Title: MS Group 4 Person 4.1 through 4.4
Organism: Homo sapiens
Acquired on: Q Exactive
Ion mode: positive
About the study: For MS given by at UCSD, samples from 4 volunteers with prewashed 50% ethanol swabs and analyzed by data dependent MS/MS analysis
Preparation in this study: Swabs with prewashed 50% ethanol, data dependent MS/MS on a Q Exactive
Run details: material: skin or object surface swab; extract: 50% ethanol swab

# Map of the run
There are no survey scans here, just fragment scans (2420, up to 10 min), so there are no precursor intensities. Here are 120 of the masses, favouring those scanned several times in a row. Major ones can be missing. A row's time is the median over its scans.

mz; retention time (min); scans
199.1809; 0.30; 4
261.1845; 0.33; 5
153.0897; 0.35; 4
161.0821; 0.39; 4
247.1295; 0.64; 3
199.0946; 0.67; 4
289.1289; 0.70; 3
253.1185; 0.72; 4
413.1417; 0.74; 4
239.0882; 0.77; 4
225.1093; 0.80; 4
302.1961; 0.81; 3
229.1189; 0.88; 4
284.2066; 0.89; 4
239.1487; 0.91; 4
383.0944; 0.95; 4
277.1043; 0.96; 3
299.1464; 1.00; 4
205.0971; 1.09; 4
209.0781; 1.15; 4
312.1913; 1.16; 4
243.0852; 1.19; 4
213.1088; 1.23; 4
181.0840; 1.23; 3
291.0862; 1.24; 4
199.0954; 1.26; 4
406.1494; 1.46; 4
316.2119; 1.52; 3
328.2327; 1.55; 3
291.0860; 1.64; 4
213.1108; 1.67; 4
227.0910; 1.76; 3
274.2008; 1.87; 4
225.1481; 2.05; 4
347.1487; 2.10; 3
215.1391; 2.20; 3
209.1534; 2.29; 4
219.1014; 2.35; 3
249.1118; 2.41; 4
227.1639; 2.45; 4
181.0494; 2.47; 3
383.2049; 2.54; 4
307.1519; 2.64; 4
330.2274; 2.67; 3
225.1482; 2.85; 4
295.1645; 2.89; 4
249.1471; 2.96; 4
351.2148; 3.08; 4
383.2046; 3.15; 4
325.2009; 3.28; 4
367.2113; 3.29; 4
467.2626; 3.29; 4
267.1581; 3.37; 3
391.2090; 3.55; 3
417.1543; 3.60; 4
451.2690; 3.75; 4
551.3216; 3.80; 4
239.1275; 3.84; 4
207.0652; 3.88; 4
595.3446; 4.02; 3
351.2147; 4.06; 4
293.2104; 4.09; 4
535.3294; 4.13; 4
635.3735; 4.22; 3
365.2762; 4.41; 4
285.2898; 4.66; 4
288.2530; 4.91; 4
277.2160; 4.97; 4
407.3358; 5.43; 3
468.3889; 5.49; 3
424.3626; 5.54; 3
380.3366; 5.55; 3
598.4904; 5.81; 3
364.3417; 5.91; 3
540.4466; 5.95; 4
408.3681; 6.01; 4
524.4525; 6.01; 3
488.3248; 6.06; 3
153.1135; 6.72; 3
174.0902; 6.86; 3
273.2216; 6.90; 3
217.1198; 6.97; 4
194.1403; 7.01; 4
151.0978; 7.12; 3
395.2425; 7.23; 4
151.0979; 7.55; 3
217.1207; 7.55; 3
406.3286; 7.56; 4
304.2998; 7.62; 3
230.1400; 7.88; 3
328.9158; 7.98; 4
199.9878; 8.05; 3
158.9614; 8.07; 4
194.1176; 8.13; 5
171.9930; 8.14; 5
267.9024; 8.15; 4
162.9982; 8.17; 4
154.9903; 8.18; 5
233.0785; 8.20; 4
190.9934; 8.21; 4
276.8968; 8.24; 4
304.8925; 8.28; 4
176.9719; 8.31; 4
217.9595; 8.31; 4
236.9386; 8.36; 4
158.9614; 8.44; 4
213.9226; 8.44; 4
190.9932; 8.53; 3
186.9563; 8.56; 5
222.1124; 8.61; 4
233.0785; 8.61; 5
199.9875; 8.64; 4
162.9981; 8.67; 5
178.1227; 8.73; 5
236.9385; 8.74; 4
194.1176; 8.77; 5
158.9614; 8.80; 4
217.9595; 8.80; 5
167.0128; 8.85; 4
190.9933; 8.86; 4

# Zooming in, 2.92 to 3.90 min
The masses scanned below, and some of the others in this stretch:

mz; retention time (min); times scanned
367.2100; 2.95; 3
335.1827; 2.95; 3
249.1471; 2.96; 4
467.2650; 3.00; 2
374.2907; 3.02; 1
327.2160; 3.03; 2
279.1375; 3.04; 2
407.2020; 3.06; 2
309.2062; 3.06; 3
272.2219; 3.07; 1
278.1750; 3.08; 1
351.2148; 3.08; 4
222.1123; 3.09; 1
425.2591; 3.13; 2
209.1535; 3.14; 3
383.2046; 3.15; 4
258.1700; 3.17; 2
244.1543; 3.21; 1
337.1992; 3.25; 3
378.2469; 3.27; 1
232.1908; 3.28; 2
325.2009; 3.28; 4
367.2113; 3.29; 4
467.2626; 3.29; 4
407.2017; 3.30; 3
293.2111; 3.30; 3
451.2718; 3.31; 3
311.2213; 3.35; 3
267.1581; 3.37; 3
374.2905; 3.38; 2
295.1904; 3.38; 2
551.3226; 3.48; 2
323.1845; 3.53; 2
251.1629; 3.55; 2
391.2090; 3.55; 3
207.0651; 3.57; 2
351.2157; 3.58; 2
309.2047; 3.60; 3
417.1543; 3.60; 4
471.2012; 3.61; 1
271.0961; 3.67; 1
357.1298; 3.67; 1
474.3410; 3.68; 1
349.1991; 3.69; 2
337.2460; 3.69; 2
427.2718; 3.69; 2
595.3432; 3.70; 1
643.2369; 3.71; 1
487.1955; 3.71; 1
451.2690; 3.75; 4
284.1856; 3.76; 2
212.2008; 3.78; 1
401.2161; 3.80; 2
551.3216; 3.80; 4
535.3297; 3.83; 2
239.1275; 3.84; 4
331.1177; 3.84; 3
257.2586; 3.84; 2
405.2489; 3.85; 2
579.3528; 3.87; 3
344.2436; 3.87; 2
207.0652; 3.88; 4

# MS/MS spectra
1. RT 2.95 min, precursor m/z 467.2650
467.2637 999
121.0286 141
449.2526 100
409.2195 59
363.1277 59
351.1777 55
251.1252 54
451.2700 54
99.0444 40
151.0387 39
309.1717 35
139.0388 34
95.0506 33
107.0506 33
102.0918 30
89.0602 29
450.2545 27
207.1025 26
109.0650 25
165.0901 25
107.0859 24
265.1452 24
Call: Fragments with one fitting formula: 139.0388 C7H7O3+, 109.0650 C7H9O+, 107.0859 C8H11+, 102.0918 C5H12NO+, 99.0444 C5H7O2+, 89.0602 C4H9O2+. Possible markers: 89.0602 (polyethylene glycol unit).

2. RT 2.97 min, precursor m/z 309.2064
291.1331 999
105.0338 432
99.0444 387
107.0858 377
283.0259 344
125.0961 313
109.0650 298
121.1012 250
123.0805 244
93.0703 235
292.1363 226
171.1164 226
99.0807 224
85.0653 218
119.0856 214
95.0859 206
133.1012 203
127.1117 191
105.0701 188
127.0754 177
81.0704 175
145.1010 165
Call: Composition C18H29O4+; not identified further. This scan alone may not settle the call. (p = 0.94).
Annotated peaks:
145.1010: C11H13+
133.1012: C10H13+
127.1117: C8H15O+
127.0754: C7H11O2+
125.0961: C8H13O+
123.0805: C8H11O+
121.1012: C9H13+
119.0856: C9H11+
109.0650: C7H9O+
107.0858: C8H11+
105.0701: C8H9+
105.0338: C7H5O+
99.0807: C6H11O+
99.0444: C5H7O2+
95.0859: C7H11+
93.0703: C7H9+
85.0653: C5H9O+
81.0704: C6H9+

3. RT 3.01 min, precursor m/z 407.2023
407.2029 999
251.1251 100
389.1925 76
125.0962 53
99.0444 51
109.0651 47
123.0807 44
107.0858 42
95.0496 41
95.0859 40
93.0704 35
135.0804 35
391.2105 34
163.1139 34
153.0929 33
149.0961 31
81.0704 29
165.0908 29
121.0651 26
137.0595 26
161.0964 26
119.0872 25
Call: Ion C20H32NaO7+, likely [M+Na]+ of C20H32O7; structure open. This scan alone may not settle the call. (p = 0.80).
Annotated peaks:
407.2029: C20H32NaO7+ precursor
389.1925: C20H30NaO6+ (loss of H2O)
251.1251: C12H20NaO4+
165.0908: C10H13O2+
161.0964: C11H13O+
149.0961: C10H13O+
137.0595: C8H9O2+
135.0804: C9H11O+
125.0962: C8H13O+
123.0807: C8H11O+
121.0651: C8H9O+
109.0651: C7H9O+
107.0858: C8H11+
99.0444: C5H7O2+
95.0859: C7H11+
95.0496: C6H7O+
93.0704: C7H9+
81.0704: C6H9+

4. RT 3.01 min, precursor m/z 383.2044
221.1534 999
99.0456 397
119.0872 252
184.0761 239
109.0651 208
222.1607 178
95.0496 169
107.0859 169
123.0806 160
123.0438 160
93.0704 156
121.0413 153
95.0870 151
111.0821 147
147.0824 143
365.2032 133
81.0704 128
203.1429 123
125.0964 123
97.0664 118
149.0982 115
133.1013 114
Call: Fragments with one fitting formula: 133.1013 C10H13+, 125.0964 C8H13O+, 123.0806 C8H11O+, 123.0438 C7H7O2+, 109.0651 C7H9O+, 107.0859 C8H11+, 95.0496 C6H7O+, 93.0704 C7H9+, 81.0704 C6H9+.

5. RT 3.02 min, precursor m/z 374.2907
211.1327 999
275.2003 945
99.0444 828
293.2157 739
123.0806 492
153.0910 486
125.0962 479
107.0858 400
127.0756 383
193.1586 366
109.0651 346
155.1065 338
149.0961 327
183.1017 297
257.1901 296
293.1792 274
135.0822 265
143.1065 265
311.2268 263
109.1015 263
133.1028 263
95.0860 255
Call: Ion formula probably C20H40NO5+. The call may need more than this one scan. (p = 0.51).
Annotated peaks:
275.2003: C18H27O2+
257.1901: C18H25O+
193.1586: C13H21O+
183.1017: C10H15O3+
155.1065: C9H15O2+
153.0910: C9H13O2+
149.0961: C10H13O+
143.1065: C8H15O2+
127.0756: C7H11O2+
125.0962: C8H13O+
123.0806: C8H11O+
109.1015: C8H13+
109.0651: C7H9O+
107.0858: C8H11+
99.0444: C5H7O2+
95.0860: C7H11+

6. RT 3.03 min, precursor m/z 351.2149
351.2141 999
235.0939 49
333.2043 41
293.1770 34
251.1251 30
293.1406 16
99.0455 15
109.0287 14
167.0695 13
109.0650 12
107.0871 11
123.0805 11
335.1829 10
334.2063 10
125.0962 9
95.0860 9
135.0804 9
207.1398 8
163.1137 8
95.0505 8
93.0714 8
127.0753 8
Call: Ion formula probably C18H32NaO5+. (p = 0.56).
Annotated peaks:
351.2141: C18H32NaO5+ precursor
335.1829: C17H28NaO5+ (loss of CH4)
333.2043: C18H30NaO4+ (loss of H2O)
251.1251: C12H20NaO4+
235.0939: C11H16NaO4+
167.0695: C9H11O3+
135.0804: C9H11O+
127.0753: C7H11O2+
125.0962: C8H13O+
123.0805: C8H11O+
109.0650: C7H9O+
109.0287: C6H5O2+
95.0860: C7H11+

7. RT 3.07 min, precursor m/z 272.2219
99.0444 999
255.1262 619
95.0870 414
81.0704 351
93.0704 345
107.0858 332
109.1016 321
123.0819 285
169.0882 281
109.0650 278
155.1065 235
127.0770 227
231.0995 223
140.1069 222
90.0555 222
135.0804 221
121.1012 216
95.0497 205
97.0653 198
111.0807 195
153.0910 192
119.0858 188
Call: Composition C15H30NO3+; not identified further. (p = 0.99).
Annotated peaks:
155.1065: C9H15O2+
135.0804: C9H11O+
121.1012: C9H13+
119.0858: C9H11+
111.0807: C7H11O+
109.1016: C8H13+
109.0650: C7H9O+
107.0858: C8H11+
99.0444: C5H7O2+
97.0653: C6H9O+
95.0497: C6H7O+
93.0704: C7H9+
81.0704: C6H9+

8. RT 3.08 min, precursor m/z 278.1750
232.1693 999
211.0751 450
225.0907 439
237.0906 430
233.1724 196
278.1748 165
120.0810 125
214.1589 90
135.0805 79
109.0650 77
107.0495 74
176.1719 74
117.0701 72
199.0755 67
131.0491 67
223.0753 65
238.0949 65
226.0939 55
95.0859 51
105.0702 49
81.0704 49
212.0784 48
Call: Ion C16H24NO3+, likely [M+H]+ of C16H23NO3; structure open. Much of the strong signal is not assigned to this ion.

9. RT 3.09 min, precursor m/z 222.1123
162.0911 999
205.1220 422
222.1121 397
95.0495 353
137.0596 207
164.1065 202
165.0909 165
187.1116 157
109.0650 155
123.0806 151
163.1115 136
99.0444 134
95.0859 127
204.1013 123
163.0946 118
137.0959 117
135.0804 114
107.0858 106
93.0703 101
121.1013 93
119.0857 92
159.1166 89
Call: Ion C12H16NO3+, likely [M+H]+ of C12H15NO3; structure open. (p = 0.95).
Annotated peaks:
222.1121: C12H16NO3+ precursor
204.1013: C12H14NO2+ (loss of H2O)
165.0909: C10H13O2+ (loss of C2H3NO)
164.1065: C10H14NO+ (loss of C2H2O2)
163.1115: C11H15O+ (loss of CHNO2)
162.0911: C10H12NO+ (loss of C2H4O2)
137.0959: C9H13O+ (loss of C3H3NO2)
137.0596: C8H9O2+ (loss of C4H7NO)
135.0804: C9H11O+ (loss of C3H5NO2)
123.0806: C8H11O+ (loss of C4H5NO2)
121.1013: C9H13+
119.0857: C9H11+
109.0650: C7H9O+
107.0858: C8H11+
99.0444: C5H7O2+
95.0859: C7H11+
95.0495: C6H7O+
93.0703: C7H9+

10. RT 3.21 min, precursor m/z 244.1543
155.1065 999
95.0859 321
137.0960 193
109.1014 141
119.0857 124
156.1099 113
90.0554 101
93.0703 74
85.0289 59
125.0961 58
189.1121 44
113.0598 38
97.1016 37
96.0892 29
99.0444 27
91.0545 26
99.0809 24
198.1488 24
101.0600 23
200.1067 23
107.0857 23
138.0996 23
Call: Composition C12H22NO4+; not identified further. (p = 1.00).
Annotated peaks:
189.1121: C9H17O4+ (loss of C3H5N)
155.1065: C9H15O2+ (loss of C3H7NO2)
137.0960: C9H13O+
125.0961: C8H13O+
119.0857: C9H11+
109.1014: C8H13+
95.0859: C7H11+
93.0703: C7H9+
90.0554: C3H8NO2+
85.0289: C4H5O2+

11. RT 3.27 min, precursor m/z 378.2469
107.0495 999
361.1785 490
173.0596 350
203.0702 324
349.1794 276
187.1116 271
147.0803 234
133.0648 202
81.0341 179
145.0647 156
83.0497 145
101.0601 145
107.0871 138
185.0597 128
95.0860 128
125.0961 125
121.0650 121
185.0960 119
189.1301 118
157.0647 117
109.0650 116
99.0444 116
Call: Fragments with one fitting formula: 125.0961 C8H13O+, 121.0650 C8H9O+, 109.0650 C7H9O+, 107.0495 C7H7O+, 101.0601 C5H9O2+, 99.0444 C5H7O2+, 95.0860 C7H11+, 83.0497 C5H7O+, 81.0341 C5H5O+.

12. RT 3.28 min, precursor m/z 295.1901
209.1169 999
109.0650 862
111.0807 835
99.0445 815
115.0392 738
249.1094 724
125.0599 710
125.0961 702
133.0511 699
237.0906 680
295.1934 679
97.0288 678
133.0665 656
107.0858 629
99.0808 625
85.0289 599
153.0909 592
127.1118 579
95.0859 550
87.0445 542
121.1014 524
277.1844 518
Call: Ion C17H27O4+, likely [M+H]+ of C17H26O4; structure open. (p = 0.91).
Annotated peaks:
295.1934: C17H27O4+ precursor
209.1169: C12H17O3+ (loss of C5H10O)
153.0909: C9H13O2+
127.1118: C8H15O+
125.0961: C8H13O+
125.0599: C7H9O2+
121.1014: C9H13+
115.0392: C5H7O3+
111.0807: C7H11O+
109.0650: C7H9O+
107.0858: C8H11+
99.0808: C6H11O+
99.0445: C5H7O2+
97.0288: C5H5O2+
95.0859: C7H11+
87.0445: C4H7O2+
85.0289: C4H5O2+

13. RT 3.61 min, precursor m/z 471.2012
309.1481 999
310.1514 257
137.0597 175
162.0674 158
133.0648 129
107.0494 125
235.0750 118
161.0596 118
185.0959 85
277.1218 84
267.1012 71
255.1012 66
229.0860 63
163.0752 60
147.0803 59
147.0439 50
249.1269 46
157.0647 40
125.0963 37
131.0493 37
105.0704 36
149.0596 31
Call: Ion formula probably C26H31O8+. (p = 0.75).
Annotated peaks:
309.1481: C20H21O3+
277.1218: C19H17O2+
267.1012: C17H15O3+
255.1012: C16H15O3+
249.1269: C18H17O+
235.0750: C16H11O2+
229.0860: C14H13O3+
185.0959: C13H13O+
163.0752: C10H11O2+
162.0674: C10H10O2+•
161.0596: C10H9O2+
157.0647: C11H9O+
147.0803: C10H11O+
147.0439: C9H7O2+
137.0597: C8H9O2+
133.0648: C9H9O+
107.0494: C7H7O+

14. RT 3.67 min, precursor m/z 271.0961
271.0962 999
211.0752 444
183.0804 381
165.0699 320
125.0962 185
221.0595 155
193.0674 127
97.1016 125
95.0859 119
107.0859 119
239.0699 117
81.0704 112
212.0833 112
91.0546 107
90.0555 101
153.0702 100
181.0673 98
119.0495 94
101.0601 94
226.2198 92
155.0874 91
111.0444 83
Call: Composition C16H15O4+; not identified further. (p = 1.00). Class: Stilbenes.
Annotated peaks:
271.0962: C16H15O4+ precursor
239.0699: C15H11O3+ (loss of CH4O)
221.0595: C15H9O2+
212.0833: C14H12O2+•
211.0752: C14H11O2+ (loss of C2H4O2)
183.0804: C13H11O+ (loss of C3H4O3)
165.0699: C13H9+
153.0702: C12H9+
119.0495: C8H7O+
111.0444: C6H7O2+
107.0859: C8H11+
101.0601: C5H9O2+
91.0546: C7H7+
81.0704: C6H9+

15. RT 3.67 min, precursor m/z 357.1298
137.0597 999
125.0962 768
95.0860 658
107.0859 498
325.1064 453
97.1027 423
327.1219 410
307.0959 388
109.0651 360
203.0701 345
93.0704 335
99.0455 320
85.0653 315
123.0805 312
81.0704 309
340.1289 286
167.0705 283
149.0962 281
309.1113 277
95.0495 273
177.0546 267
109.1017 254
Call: Ranked ion formulas (unconfirmed): C15H26KO7+, score 0.09. Fragments with one fitting formula: 149.0962 C10H13O+, 125.0962 C8H13O+, 123.0805 C8H11O+, 109.1017 C8H13+, 109.0651 C7H9O+, 107.0859 C8H11+, 95.0860 C7H11+, 95.0495 C6H7O+, 93.0704 C7H9+, 85.0653 C5H9O+, 81.0704 C6H9+.

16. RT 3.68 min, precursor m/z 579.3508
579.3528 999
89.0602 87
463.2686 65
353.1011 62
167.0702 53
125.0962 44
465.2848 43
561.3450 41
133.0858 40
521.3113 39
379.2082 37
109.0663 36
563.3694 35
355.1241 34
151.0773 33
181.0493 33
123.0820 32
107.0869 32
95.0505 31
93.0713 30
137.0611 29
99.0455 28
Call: Fragments with one fitting formula: 133.0858 C6H13O3+, 125.0962 C8H13O+, 89.0602 C4H9O2+. Possible markers: 133.0858 (polyethylene glycol unit), 89.0602 (polyethylene glycol unit).

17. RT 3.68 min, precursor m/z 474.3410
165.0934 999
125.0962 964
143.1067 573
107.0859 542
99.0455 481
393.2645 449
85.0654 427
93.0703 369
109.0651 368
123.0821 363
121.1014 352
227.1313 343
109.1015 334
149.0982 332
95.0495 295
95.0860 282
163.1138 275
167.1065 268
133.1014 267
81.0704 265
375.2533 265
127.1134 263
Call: Fragments with one fitting formula: 143.1067 C8H15O2+, 133.1014 C10H13+, 125.0962 C8H13O+, 121.1014 C9H13+, 109.1015 C8H13+, 109.0651 C7H9O+, 107.0859 C8H11+, 95.0860 C7H11+, 95.0495 C6H7O+, 93.0703 C7H9+, 85.0654 C5H9O+, 81.0704 C6H9+.

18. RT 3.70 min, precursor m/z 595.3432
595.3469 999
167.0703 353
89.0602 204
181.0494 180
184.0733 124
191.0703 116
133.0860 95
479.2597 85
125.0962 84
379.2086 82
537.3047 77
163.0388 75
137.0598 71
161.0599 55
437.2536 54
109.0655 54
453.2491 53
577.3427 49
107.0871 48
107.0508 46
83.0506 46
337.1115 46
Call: Ranked ion formulas (unconfirmed): C30H52NaO10+, score 0.09. Fragments with one fitting formula: 133.0860 C6H13O3+, 125.0962 C8H13O+, 109.0655 C7H9O+, 89.0602 C4H9O2+. Possible markers: 133.0860 (polyethylene glycol unit), 89.0602 (polyethylene glycol unit).

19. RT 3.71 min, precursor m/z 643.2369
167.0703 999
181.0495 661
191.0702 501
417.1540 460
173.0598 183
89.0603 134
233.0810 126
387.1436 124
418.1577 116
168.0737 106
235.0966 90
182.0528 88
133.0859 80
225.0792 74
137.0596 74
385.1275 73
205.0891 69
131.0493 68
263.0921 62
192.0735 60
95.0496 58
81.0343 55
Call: Ion C33H39O13+, likely [M+H]+ of C33H38O13; structure open. (p = 0.89). Class: Furanoid lignans.
Annotated peaks:
417.1540: C22H25O8+
387.1436: C21H23O7+
385.1275: C21H21O7+
263.0921: C14H15O5+
235.0966: C13H15O4+
233.0810: C13H13O4+
191.0702: C11H11O3+
181.0495: C9H9O4+
173.0598: C11H9O2+
167.0703: C9H11O3+
137.0596: C8H9O2+
133.0859: C6H13O3+
131.0493: C9H7O+
95.0496: C6H7O+
89.0603: C4H9O2+
81.0343: C5H5O+

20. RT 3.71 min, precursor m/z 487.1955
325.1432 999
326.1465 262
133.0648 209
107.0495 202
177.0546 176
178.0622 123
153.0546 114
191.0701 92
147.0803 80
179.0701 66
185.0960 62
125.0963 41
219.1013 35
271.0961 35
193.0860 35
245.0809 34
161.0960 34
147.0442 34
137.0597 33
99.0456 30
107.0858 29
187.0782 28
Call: Level 4: C26H31O9+.
Annotated peaks:
325.1432: C20H21O4+
191.0701: C11H11O3+
185.0960: C13H13O+
179.0701: C10H11O3+
178.0622: C10H10O3+•
177.0546: C10H9O3+
153.0546: C8H9O3+
147.0803: C10H11O+
133.0648: C9H9O+
125.0963: C8H13O+
107.0495: C7H7O+

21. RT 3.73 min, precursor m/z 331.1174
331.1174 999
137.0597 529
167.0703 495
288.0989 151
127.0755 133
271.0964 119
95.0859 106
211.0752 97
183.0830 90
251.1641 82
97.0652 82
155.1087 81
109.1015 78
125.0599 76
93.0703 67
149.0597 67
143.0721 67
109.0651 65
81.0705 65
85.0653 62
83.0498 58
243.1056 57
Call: Composition C18H19O6+; not identified further. (p = 0.97).
Annotated peaks:
331.1174: C18H19O6+ precursor
288.0989: C16H16O5+•
271.0964: C16H15O4+ (loss of C2H4O2)
211.0752: C14H11O2+
167.0703: C9H11O3+
149.0597: C9H9O2+
137.0597: C8H9O2+
127.0755: C7H11O2+
125.0599: C7H9O2+
109.1015: C8H13+
109.0651: C7H9O+
97.0652: C6H9O+
95.0859: C7H11+
93.0703: C7H9+
85.0653: C5H9O+
83.0498: C5H7O+
81.0705: C6H9+

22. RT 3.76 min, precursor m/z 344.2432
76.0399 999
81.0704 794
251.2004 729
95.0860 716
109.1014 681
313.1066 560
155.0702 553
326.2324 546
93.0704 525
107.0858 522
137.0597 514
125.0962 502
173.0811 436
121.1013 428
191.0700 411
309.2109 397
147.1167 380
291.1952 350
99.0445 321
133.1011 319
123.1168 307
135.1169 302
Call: Ion C18H34NO5+, likely [M+H]+ of C18H33NO5; structure open. (p = 0.94). Class: Carboxylic acids and derivatives.
Ranked candidates for C18H33NO5 [M+H]+:
O=C(O)CNC(=O)CCCCCCCCC(=O)CCCCCCO (in silico) (9%)
16-(carboxymethylamino)-16-oxohexadecanoic acid, O=C(O)CCCCCCCCCCCCCCC(=O)NCC(=O)O (in silico) (3%)
other (88%)
Annotated peaks:
326.2324: C18H32NO4+ (loss of H2O)
291.1952: C18H27O3+ (loss of 2 H2O + NH3)
251.2004: C16H27O2+ (loss of C2H7NO3)
173.0811: C8H13O4+
155.0702: C8H11O3+
147.1167: C11H15+
137.0597: C8H9O2+
135.1169: C10H15+
133.1011: C10H13+
125.0962: C8H13O+
123.1168: C9H15+
121.1013: C9H13+
109.1014: C8H13+
107.0858: C8H11+
99.0445: C5H7O2+
95.0860: C7H11+
93.0704: C7H9+
81.0704: C6H9+
76.0399: C2H6NO2+

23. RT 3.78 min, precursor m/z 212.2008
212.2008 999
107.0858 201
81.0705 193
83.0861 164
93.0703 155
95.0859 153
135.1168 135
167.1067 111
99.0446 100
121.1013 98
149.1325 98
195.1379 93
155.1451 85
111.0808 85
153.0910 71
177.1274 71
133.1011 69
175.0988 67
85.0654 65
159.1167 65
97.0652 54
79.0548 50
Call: Composition C13H26NO+; not identified further. (p = 0.97).
Annotated peaks:
212.2008: C13H26NO+ precursor
149.1325: C11H17+
135.1168: C10H15+
111.0808: C7H11O+
107.0858: C8H11+
97.0652: C6H9O+
95.0859: C7H11+
93.0703: C7H9+
85.0654: C5H9O+
83.0861: C6H11+
81.0705: C6H9+
79.0548: C6H7+

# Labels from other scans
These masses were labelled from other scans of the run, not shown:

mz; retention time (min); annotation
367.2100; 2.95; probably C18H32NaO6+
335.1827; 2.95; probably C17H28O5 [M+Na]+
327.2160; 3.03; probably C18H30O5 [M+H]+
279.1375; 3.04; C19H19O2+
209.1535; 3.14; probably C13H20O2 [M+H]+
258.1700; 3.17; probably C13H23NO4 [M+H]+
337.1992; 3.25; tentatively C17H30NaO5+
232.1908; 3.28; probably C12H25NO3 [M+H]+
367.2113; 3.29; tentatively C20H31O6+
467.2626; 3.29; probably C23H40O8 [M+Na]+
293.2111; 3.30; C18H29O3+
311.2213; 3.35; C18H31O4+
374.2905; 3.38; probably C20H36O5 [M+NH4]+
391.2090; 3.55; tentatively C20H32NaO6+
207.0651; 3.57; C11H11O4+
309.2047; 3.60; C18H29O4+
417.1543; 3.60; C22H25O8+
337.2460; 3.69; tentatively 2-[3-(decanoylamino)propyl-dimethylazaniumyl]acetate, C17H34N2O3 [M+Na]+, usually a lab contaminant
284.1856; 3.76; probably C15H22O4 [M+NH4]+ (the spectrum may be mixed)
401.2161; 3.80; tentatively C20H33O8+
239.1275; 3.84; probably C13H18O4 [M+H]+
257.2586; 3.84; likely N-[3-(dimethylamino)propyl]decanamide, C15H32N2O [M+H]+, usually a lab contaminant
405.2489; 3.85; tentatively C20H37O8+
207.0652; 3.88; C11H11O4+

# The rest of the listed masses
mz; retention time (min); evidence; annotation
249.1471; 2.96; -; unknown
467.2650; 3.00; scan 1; unknown
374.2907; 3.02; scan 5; tentatively C20H40NO5+
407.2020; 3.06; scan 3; probably C20H32O7 [M+Na]+
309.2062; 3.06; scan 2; probably C18H29O4+
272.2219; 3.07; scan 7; C15H30NO3+
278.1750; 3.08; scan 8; probably C16H23NO3 [M+H]+ (the spectrum may be mixed)
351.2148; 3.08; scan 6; tentatively C18H32NaO5+
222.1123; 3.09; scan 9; probably C12H15NO3 [M+H]+
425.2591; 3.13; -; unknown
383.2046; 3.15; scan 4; unknown
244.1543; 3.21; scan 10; C12H22NO4+
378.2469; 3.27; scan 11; unknown
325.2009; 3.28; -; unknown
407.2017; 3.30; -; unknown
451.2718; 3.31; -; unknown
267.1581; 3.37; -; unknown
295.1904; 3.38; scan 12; probably C17H26O4 [M+H]+
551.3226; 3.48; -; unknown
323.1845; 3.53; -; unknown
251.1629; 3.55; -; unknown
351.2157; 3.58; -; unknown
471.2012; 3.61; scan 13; tentatively C26H31O8+
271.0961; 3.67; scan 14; C16H15O4+
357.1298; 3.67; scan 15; unknown
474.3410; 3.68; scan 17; unknown
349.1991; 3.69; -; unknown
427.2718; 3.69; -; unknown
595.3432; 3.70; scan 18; unknown
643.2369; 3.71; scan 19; probably C33H38O13 [M+H]+
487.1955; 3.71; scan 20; C26H31O9+
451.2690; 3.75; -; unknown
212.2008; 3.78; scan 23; C13H26NO+
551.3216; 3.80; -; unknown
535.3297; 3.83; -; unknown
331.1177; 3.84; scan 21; C18H19O6+
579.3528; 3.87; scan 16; unknown
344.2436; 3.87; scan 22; probably C18H33NO5 [M+H]+